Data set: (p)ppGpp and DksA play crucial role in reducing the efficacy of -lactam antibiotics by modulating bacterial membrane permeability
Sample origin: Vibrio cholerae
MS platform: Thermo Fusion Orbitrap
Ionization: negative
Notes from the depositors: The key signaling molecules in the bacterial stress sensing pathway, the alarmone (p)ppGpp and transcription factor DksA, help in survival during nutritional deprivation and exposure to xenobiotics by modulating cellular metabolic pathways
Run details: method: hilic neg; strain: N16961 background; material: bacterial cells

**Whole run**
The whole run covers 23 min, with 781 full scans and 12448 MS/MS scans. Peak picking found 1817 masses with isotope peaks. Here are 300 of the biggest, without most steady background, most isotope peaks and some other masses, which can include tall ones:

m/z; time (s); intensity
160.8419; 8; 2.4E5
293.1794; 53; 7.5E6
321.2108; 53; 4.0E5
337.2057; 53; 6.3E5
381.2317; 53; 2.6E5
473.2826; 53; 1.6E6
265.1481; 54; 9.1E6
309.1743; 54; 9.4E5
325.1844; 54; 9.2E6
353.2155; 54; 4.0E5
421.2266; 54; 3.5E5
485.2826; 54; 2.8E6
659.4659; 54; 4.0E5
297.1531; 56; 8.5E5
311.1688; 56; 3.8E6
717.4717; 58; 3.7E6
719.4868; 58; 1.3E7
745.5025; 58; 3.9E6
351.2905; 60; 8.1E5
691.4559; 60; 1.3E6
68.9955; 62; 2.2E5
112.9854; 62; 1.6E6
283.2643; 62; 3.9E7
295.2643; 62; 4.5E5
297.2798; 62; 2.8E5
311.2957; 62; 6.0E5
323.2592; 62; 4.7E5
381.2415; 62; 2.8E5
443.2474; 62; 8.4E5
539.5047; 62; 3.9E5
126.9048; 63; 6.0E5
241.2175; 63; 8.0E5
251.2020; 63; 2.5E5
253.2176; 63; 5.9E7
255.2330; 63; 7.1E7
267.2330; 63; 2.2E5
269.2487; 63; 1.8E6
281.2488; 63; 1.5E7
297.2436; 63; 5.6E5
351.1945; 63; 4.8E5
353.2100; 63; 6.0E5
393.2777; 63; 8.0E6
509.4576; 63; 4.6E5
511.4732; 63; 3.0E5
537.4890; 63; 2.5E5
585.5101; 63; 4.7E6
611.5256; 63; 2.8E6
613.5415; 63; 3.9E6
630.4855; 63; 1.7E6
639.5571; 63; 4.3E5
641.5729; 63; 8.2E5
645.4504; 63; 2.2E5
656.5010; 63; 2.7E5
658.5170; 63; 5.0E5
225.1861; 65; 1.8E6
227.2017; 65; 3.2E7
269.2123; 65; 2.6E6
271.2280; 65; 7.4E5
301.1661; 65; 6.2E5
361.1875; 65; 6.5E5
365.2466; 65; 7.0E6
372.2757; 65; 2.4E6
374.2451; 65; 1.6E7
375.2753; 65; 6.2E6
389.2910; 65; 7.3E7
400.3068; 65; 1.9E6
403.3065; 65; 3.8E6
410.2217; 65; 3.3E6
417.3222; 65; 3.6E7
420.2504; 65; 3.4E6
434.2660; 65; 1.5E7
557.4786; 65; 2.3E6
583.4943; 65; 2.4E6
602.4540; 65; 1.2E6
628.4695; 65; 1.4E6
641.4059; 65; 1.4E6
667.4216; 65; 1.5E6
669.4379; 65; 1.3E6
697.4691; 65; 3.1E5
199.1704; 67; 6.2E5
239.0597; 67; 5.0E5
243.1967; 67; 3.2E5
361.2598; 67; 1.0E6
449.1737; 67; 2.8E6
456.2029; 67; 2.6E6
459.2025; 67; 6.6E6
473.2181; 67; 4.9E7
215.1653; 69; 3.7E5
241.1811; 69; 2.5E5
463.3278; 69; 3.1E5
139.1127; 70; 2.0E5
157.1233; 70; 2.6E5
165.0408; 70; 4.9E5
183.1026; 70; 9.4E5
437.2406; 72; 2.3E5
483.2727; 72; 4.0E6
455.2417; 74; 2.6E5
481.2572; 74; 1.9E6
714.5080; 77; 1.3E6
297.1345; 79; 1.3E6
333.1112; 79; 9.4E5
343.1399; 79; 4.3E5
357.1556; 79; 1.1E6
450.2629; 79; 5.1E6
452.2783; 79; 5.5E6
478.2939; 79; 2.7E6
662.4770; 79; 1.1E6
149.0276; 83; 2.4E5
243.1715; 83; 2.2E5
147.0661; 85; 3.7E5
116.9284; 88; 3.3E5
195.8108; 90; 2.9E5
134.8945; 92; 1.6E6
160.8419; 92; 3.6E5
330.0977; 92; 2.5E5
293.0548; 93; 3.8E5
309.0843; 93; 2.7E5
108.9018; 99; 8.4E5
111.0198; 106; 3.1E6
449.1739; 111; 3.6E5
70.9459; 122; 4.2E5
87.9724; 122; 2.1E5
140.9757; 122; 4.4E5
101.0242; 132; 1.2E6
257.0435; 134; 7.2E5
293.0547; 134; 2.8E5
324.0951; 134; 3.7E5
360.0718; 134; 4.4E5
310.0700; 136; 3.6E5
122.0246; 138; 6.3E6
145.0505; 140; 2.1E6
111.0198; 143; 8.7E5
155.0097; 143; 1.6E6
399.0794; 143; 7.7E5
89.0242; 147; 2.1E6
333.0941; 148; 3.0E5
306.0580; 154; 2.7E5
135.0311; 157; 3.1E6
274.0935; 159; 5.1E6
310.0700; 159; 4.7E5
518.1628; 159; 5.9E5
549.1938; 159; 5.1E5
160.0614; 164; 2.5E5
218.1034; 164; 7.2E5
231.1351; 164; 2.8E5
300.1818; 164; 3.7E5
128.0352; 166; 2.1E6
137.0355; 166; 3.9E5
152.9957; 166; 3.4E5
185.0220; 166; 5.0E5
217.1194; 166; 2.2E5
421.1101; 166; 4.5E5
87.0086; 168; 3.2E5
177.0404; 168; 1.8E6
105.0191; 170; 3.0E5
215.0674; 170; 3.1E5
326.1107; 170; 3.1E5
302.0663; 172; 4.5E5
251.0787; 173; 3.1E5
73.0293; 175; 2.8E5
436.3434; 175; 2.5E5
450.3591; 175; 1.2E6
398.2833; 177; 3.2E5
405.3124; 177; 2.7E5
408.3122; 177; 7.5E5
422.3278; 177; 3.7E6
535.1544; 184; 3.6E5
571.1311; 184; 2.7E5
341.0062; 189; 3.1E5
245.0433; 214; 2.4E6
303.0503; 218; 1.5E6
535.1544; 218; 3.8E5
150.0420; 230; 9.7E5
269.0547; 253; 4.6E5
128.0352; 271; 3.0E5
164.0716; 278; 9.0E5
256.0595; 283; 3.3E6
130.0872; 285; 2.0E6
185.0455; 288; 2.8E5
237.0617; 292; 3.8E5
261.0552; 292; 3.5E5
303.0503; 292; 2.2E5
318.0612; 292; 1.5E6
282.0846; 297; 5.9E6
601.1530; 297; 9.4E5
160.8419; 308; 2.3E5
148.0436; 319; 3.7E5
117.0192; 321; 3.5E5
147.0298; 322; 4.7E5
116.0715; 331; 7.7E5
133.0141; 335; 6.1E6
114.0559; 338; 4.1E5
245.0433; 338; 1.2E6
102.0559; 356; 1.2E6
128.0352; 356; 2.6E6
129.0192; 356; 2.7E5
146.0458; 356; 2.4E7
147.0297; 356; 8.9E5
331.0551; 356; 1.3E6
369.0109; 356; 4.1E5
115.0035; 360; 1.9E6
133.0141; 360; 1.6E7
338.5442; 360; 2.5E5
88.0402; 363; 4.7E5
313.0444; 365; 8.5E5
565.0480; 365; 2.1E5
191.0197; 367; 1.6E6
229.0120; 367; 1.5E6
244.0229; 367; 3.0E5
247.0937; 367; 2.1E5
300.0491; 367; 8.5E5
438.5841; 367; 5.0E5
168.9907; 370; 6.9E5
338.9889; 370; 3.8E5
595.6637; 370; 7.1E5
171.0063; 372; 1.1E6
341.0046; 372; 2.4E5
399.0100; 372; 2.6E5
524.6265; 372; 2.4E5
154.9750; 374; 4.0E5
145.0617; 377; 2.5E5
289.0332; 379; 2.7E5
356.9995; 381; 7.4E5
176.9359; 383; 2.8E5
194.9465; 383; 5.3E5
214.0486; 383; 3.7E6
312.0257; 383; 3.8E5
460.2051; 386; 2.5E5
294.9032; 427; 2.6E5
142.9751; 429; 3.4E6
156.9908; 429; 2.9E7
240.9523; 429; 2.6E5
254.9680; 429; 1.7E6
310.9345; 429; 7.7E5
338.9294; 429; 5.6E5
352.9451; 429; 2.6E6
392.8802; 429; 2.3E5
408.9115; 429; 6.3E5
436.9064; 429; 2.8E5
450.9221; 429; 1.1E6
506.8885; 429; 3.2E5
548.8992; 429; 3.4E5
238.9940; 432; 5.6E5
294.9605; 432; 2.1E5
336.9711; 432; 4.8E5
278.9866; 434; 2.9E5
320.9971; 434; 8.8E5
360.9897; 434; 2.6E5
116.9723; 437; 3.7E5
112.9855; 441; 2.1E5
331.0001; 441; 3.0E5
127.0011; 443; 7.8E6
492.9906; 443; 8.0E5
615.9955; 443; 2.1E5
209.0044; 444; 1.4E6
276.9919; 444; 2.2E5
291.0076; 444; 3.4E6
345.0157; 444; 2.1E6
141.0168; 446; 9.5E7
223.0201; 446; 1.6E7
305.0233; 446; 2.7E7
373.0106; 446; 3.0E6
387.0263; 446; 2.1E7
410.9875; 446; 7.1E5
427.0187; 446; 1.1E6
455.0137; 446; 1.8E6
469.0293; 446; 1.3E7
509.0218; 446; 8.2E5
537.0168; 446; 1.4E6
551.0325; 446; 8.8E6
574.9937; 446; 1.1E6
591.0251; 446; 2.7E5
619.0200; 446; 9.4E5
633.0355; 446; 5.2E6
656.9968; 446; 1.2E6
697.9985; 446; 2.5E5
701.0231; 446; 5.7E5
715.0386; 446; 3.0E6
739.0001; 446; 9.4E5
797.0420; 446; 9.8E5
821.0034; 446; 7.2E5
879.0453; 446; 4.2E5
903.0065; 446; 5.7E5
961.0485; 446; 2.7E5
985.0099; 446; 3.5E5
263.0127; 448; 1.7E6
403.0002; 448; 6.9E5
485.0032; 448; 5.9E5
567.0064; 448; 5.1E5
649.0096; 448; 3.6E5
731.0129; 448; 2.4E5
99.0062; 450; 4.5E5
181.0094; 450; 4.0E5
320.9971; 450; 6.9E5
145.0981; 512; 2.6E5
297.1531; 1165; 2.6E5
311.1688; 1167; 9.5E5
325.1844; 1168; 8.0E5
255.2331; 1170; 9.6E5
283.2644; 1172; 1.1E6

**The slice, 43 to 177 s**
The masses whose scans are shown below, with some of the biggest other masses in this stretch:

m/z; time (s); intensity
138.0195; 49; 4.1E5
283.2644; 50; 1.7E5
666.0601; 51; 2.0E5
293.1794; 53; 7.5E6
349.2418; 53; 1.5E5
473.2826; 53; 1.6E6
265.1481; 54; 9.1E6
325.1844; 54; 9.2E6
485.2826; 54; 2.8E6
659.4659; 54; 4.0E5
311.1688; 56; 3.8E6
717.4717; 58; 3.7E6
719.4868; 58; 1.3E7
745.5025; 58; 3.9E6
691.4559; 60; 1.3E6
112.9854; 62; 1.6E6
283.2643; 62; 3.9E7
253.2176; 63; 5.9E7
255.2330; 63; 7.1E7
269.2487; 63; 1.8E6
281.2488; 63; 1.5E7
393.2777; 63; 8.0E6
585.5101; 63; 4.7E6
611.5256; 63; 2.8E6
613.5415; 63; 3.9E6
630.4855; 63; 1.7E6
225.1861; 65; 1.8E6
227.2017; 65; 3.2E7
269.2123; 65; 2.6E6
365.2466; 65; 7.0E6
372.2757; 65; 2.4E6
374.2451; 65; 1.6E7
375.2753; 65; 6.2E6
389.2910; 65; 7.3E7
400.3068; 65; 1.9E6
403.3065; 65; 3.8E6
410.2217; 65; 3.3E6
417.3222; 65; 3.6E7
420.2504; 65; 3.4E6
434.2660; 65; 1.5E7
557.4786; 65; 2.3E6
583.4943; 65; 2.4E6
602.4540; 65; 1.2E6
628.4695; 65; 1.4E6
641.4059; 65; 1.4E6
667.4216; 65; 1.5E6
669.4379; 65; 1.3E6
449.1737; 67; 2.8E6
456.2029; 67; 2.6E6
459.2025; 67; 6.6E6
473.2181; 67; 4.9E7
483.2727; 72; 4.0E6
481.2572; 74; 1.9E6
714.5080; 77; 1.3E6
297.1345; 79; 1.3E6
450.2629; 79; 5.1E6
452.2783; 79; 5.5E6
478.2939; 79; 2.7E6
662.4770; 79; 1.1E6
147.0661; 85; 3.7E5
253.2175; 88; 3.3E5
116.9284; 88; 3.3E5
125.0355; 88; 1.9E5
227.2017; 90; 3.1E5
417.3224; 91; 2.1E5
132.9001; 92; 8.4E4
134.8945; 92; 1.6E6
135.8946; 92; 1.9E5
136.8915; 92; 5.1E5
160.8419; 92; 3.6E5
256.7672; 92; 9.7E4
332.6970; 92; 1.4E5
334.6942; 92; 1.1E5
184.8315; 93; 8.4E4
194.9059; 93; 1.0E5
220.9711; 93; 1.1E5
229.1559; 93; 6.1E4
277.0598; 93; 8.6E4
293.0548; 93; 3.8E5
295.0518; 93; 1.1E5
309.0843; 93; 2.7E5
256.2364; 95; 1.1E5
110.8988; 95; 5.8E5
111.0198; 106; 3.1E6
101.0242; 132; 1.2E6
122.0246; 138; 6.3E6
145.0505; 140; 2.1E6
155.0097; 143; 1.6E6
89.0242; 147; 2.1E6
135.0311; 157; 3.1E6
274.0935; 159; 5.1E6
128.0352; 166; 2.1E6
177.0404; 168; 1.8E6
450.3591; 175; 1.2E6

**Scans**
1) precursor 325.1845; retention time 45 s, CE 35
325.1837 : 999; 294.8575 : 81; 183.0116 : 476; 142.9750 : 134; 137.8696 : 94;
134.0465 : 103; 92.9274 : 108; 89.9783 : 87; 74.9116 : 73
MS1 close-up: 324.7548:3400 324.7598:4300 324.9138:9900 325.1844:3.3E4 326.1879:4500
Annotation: Best ion formula, uncertain: C18H29O3S-. This scan alone may not settle the call.

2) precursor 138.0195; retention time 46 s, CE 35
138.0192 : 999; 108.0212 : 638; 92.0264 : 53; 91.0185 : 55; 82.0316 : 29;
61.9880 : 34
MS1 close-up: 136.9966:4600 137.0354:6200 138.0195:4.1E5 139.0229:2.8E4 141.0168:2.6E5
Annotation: Ion C6H4NO3-, likely [M-H]- of C6H5NO3; structure open.

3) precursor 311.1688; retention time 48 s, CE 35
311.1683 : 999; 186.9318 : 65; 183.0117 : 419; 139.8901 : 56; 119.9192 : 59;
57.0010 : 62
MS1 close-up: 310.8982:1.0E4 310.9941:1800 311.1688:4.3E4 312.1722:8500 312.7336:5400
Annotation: [M-H]- of C17H28O3S; probably C11-LAS, CCCCCCC(CCCC)c1ccc(S(=O)(=O)O)cc1 or a near isomer. Likely class: Benzene and substituted derivatives.
Peak formulas, by exact mass:
- m/z 183.0117 C8H7O3S-
- m/z 311.1683 C17H27O3S- precursor
Candidates for C17H28O3S [M-H]-, with the chance of each:
- C11-LAS, CCCCCCC(CCCC)c1ccc(S(=O)(=O)O)cc1: 15%
- 4-undecan-3-ylbenzenesulfonic acid, CCCCCCCCC(CC)c1ccc(S(=O)(=O)O)cc1: 7%
- 4-undecylbenzenesulfonic acid, CCCCCCCCCCCc1ccc(S(=O)(=O)O)cc1: 5%
- none of these: 73%

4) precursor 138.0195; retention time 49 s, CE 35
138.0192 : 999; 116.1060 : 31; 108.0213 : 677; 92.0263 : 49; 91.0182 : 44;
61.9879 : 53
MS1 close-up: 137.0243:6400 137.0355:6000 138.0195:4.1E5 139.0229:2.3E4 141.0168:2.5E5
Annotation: Ion C6H4NO3-, likely [M-H]- of C6H5NO3; structure open.

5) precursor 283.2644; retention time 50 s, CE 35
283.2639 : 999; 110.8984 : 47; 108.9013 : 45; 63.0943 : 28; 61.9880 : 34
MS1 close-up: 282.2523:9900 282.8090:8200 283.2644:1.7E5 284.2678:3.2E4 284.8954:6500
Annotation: Best ion formula, uncertain: C18H35O2-.

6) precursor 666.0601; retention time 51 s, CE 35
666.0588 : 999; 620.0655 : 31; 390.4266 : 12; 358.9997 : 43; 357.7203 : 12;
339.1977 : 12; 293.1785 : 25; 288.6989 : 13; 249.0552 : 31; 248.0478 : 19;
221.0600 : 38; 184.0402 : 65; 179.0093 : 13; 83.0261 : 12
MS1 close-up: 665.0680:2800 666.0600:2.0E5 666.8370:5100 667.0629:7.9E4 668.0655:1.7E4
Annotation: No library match. Tentative formulas, best first: C18H26N3O20P2- 0.43.

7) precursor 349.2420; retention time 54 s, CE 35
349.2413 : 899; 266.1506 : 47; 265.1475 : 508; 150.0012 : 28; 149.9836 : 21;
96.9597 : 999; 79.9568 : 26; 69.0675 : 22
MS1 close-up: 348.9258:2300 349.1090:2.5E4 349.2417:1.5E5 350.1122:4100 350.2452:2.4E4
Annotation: Ion C18H37O4S-, likely [M-H]- of C18H38O4S; structure open.
Peak formulas, by exact mass:
- m/z 96.9597 HO4S-
- m/z 265.1475 C12H25O4S- (loss of C6H12)
- m/z 349.2413 C18H37O4S- precursor
Candidates for C18H38O4S [M-H]-, with the chance of each:
- Sulfuric acid, monooctadecyl ester, CCCCCCCCCCCCCCCCCCOS(=O)(=O)O: 15%
- none of these: 85%

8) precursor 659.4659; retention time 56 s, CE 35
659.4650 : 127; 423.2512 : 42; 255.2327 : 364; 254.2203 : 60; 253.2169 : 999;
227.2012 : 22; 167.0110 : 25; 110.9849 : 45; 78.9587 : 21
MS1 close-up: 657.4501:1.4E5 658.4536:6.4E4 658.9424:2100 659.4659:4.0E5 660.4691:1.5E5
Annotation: Ion C36H68O8P-, likely [M-H]- of C36H69O8P; structure open. Likely class: Glycerophospholipids.
Peak formulas, by exact mass:
- m/z 110.9849 CH4O4P-
- m/z 253.2169 C16H29O2-
- m/z 255.2327 C16H31O2-
- m/z 423.2512 C20H40O7P-
- m/z 659.4650 C36H68O8P- precursor
Candidates for C36H69O8P [M-H]-, with the chance of each:
- CCCCC=CCCCCCCCCCC(=O)OC(COC(=O)CCCCCCCCCCCCCCC)COP(=O)(O)OC: 29%
- none of these: 71%

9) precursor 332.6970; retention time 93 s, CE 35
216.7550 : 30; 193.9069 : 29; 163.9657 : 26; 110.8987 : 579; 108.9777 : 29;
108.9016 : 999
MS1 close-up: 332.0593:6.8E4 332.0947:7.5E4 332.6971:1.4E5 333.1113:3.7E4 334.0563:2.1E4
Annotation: Reads as inorganic or metal-containing ion. The spectrum may be mixed.

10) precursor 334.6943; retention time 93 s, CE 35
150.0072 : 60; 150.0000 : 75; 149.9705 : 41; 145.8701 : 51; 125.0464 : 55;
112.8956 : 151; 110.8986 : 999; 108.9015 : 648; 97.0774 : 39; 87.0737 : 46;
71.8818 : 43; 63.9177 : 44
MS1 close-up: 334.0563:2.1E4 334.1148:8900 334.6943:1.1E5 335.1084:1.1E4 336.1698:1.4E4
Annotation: Reads as inorganic or metal-containing ion.

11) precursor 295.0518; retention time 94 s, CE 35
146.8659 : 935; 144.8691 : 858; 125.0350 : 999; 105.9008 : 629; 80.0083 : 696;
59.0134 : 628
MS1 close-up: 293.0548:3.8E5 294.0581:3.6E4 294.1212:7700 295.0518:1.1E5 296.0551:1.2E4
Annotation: Best ion formula, uncertain: C10H14ClN2O6-. What was isolated is the M+2 isotope of that ion.

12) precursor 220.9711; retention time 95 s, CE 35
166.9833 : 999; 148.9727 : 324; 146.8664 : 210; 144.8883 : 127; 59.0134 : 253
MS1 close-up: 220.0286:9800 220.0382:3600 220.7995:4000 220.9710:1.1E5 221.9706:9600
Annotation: Reads as inorganic or metal-containing ion.

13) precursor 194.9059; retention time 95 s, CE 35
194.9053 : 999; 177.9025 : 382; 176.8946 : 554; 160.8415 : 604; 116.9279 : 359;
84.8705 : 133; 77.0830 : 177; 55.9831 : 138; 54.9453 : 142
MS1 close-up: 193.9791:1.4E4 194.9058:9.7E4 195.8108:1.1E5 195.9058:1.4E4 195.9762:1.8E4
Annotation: Reads as inorganic or metal-containing ion.

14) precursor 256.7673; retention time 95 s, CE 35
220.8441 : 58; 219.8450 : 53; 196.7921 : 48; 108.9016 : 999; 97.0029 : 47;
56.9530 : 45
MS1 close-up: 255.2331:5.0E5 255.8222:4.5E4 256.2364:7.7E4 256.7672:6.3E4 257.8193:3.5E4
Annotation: Reads as inorganic or metal-containing ion. The spectrum may be mixed.

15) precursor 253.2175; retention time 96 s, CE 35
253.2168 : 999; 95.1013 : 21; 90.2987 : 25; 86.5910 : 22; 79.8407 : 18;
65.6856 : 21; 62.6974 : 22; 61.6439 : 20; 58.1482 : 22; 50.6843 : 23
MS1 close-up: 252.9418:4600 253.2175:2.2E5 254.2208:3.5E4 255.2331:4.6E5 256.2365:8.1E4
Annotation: Best ion formula, uncertain: C16H29O2-. This scan alone may not settle the call.

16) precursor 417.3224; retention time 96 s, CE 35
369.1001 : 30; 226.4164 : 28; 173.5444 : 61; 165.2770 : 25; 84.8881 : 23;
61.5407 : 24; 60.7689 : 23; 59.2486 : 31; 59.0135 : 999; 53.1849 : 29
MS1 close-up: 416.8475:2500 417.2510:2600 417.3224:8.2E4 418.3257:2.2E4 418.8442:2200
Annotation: Composition C23H45O6-; not identified further.
Peak formulas, by exact mass:
- m/z 59.0135 C2H3O2-

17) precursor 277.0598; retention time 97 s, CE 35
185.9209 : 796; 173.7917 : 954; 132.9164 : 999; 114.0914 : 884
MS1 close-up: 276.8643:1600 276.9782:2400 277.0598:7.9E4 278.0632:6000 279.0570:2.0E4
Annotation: Reads as inorganic or metal-containing ion.

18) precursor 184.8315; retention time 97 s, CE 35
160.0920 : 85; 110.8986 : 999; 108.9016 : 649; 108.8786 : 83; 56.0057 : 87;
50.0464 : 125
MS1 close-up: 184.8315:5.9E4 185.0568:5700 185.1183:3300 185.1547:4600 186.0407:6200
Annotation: Reads as inorganic or metal-containing ion.

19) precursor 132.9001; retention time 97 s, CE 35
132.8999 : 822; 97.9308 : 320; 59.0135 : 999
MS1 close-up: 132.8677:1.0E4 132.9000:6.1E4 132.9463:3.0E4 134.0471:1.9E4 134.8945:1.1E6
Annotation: Reads as inorganic or metal-containing ion. This scan alone may not settle the call. The spectrum may be mixed.

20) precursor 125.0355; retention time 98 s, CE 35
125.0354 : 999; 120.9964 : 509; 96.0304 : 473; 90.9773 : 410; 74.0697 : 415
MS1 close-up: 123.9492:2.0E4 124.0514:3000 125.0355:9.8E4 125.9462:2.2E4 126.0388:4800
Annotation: Best ion formula, uncertain: C5H5N2O2-. This scan alone may not settle the call. Some main peaks are unassigned, so the spectrum may be mixed.

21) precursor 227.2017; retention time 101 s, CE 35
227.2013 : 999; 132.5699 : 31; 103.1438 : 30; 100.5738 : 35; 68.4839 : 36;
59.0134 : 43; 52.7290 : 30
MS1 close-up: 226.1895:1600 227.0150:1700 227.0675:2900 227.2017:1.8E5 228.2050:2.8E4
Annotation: Composition C14H27O2-; not identified further. This scan alone may not settle the call.

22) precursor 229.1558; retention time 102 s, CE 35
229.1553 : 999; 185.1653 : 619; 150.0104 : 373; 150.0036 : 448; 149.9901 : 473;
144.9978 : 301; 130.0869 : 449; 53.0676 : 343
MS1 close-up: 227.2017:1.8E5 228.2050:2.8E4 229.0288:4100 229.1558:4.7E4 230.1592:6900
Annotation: Composition C11H21N2O3-; not identified further. This scan alone may not settle the call.

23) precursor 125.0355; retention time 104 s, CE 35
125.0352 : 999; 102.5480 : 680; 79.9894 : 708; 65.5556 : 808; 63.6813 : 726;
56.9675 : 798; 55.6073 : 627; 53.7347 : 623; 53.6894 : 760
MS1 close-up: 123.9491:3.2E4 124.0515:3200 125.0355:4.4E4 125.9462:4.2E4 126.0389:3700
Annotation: Best ion formula, uncertain: C5H5N2O2-. This scan alone may not settle the call. Some main peaks are unassigned, so the spectrum may be mixed.

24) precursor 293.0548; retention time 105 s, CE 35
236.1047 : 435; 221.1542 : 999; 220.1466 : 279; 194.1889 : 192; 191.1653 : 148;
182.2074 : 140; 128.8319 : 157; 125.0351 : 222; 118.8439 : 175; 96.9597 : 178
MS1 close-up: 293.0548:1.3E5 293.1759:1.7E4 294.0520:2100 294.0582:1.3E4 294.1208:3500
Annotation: Best ion formula, uncertain: C10H14ClN2O6-. This scan alone may not settle the call. Some main peaks are unassigned, so the spectrum may be mixed.

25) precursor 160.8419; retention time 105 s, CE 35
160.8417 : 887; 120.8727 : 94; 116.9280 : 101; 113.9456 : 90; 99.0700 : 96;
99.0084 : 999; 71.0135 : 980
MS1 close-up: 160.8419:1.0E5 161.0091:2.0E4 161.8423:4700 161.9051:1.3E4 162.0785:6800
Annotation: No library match. No formula scored well.

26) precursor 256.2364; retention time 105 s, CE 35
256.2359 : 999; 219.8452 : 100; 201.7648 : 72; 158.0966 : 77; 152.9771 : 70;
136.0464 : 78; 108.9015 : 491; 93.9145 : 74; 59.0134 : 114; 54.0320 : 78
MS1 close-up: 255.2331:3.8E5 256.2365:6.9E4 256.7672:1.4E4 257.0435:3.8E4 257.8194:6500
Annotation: Best ion formula, uncertain: C16H31O2-. What was isolated is the M+1 isotope of that ion.

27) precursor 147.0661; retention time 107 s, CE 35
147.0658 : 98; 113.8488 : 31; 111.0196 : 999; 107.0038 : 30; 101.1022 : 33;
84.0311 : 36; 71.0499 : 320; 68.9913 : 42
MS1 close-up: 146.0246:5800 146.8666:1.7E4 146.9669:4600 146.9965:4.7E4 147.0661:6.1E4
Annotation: Best ion formula, uncertain: C6H11O4-. Some main peaks are unassigned, so the spectrum may be mixed. The spectrum may be mixed.

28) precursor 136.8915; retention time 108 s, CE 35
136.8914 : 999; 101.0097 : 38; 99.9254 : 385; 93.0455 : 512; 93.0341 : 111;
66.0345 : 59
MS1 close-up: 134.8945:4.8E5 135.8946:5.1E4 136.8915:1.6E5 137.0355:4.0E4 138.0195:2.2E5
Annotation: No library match. No formula scored well.

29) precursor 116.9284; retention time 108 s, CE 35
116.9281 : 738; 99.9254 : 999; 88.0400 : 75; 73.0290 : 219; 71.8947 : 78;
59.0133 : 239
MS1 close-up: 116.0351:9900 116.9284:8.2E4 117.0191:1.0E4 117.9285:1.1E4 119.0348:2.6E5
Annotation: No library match. No formula scored well.

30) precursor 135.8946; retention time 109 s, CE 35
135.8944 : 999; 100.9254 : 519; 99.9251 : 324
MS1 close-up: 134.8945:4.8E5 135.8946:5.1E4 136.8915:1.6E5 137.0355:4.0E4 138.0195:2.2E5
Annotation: Reads as inorganic or metal-containing ion. This scan alone may not settle the call.

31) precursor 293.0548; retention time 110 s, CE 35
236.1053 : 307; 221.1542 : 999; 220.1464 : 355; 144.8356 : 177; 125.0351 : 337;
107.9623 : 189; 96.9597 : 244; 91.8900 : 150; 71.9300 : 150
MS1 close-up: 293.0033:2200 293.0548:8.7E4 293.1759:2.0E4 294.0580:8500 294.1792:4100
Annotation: Composition C10H14ClN2O6-; not identified further. This scan alone may not settle the call. Some main peaks are unassigned, so the spectrum may be mixed.

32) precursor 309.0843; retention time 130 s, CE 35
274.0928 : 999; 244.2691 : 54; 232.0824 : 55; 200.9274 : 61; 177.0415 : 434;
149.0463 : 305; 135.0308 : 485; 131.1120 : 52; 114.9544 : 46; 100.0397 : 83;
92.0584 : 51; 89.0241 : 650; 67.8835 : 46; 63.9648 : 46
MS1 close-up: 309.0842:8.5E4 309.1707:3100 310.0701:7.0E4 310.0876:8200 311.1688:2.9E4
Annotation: Ion C12H13N4O6-, likely [M-H]- of C12H14N4O6; structure open.
Peak formulas, by exact mass:
- m/z 89.0241 C3H5O3-
- m/z 100.0397 C4H6NO2-
- m/z 135.0308 C5H3N4O-
- m/z 149.0463 C6H5N4O-
- m/z 177.0415 C7H5N4O2-

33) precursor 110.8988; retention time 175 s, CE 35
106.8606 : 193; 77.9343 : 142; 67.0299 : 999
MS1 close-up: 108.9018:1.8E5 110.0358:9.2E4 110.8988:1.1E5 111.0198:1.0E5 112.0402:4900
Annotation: Reads as inorganic or metal-containing ion. This scan alone may not settle the call. The spectrum may be mixed.

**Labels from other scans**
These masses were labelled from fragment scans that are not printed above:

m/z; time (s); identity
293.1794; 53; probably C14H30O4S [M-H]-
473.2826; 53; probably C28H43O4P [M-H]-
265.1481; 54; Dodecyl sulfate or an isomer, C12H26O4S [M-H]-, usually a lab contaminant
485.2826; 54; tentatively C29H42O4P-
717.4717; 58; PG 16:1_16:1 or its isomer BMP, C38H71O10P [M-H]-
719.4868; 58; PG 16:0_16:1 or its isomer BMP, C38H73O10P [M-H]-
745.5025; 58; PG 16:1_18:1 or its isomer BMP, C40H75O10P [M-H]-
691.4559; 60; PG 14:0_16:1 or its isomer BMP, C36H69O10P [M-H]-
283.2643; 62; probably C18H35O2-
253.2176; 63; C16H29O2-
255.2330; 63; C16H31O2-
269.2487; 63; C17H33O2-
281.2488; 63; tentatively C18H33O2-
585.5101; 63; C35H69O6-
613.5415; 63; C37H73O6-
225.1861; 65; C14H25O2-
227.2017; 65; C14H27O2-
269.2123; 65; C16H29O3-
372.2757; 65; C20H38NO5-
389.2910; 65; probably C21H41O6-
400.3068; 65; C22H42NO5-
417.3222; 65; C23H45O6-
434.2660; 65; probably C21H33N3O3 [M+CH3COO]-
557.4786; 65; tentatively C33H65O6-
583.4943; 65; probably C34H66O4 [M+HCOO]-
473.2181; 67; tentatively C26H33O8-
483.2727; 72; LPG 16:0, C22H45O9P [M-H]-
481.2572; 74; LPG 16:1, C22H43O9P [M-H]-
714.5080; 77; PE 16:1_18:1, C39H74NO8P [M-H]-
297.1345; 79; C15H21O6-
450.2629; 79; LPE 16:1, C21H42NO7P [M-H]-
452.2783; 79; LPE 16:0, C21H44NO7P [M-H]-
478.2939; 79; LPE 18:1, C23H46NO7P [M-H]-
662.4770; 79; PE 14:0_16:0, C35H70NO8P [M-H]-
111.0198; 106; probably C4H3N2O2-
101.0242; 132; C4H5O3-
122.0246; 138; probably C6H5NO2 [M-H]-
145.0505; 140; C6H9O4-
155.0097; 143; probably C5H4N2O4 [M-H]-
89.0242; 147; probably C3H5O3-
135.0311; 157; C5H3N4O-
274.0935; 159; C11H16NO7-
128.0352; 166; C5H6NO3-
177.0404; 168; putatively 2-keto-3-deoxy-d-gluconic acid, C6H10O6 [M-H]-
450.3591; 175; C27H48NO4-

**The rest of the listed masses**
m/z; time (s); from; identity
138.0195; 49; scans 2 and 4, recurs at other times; probably C6H5NO3 [M-H]- (perhaps background, or a peak's tail)
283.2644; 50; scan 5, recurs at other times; tentatively C18H35O2- (perhaps background, or a peak's tail)
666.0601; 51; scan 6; unknown
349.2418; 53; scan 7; probably C18H38O4S [M-H]-
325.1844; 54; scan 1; tentatively C18H29O3S-
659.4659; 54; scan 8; probably C36H69O8P [M-H]-
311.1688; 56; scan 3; likely C11-LAS or an isomer, C17H28O3S [M-H]-, usually a lab contaminant
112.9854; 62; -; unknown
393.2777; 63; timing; probably [M+Cl]- of the molecule that gives 417.3222 (C21H42O4)
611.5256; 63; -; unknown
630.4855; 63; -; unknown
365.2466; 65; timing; probably [M+Cl]- of the molecule that gives 389.2910 (C19H38O4)
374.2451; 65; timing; probably [M-H]- of the molecule that gives 434.2660 (C21H33N3O3)
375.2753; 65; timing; probably [M+HCOO]- of the molecule that gives 389.2910 (C19H38O4)
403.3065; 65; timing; probably [M+HCOO]- of the molecule that gives 417.3222 (C21H42O4)
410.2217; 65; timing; probably [M+Cl]- of the molecule that gives 434.2660 (C21H33N3O3)
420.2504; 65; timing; probably [M+HCOO]- of the molecule that gives 434.2660 (C21H33N3O3)
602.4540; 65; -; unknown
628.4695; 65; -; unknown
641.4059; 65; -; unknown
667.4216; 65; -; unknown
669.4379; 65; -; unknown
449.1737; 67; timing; probably [M+Cl]- of the molecule that gives 473.2181 (tentatively C24H30O6)
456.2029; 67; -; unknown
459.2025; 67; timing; probably [M+HCOO]- of the molecule that gives 473.2181 (tentatively C24H30O6)
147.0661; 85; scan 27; tentatively C6H11O4- (the spectrum may be mixed)
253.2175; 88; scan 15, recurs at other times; tentatively C16H29O2- (perhaps background, or a peak's tail)
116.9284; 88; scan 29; unknown
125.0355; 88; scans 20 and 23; tentatively C5H5N2O2- (the spectrum may be mixed)
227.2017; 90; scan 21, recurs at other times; probably C14H27O2- (perhaps background, or a peak's tail)
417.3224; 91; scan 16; C23H45O6-
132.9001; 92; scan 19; probably an inorganic or metal-containing ion
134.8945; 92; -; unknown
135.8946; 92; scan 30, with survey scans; probably an isotope peak of 134.8945
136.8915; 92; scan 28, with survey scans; probably an isotope peak of 134.8945
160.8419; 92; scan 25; unknown
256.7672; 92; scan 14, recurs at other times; probably an inorganic or metal-containing ion (perhaps background, or a peak's tail)
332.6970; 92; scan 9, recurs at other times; probably an inorganic or metal-containing ion (perhaps background, or a peak's tail)
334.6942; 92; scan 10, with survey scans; probably an isotope peak of 332.6970
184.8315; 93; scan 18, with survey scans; probably an isotope peak of 182.8345
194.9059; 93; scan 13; probably an inorganic or metal-containing ion
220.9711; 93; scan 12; probably an inorganic or metal-containing ion
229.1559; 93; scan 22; probably C11H21N2O3-
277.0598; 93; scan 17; probably an inorganic or metal-containing ion
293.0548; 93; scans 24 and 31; tentatively C10H14ClN2O6- (the spectrum may be mixed)
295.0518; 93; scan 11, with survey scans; probably an isotope peak of 293.0548
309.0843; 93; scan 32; probably C12H14N4O6 [M-H]-
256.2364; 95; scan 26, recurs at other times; perhaps an isotope peak of C16H31O2- (perhaps background, or a peak's tail)
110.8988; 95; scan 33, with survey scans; probably an isotope peak of 108.9018

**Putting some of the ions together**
- At 65 s, 4 masses probably come from one molecule, C21H33N3O3: 434.2660 [M+CH3COO]-, 374.2451 [M-H]-, 420.2504 [M+HCOO]- and 410.2217 [M+Cl]-.
- At 65 s, 3 masses probably come from one molecule, C19H38O4: 389.2910 [M+CH3COO]-, 375.2753 [M+HCOO]- and 365.2466 [M+Cl]-.
- At 65 s, 3 masses probably come from one molecule, C21H42O4: 417.3222 [M+CH3COO]-, 403.3065 [M+HCOO]- and 393.2777 [M+Cl]-.
- At 67 s, 3 masses probably come from one molecule, C24H30O6: 473.2181 [M+CH3COO]-, 459.2025 [M+HCOO]- and 449.1737 [M+Cl]-.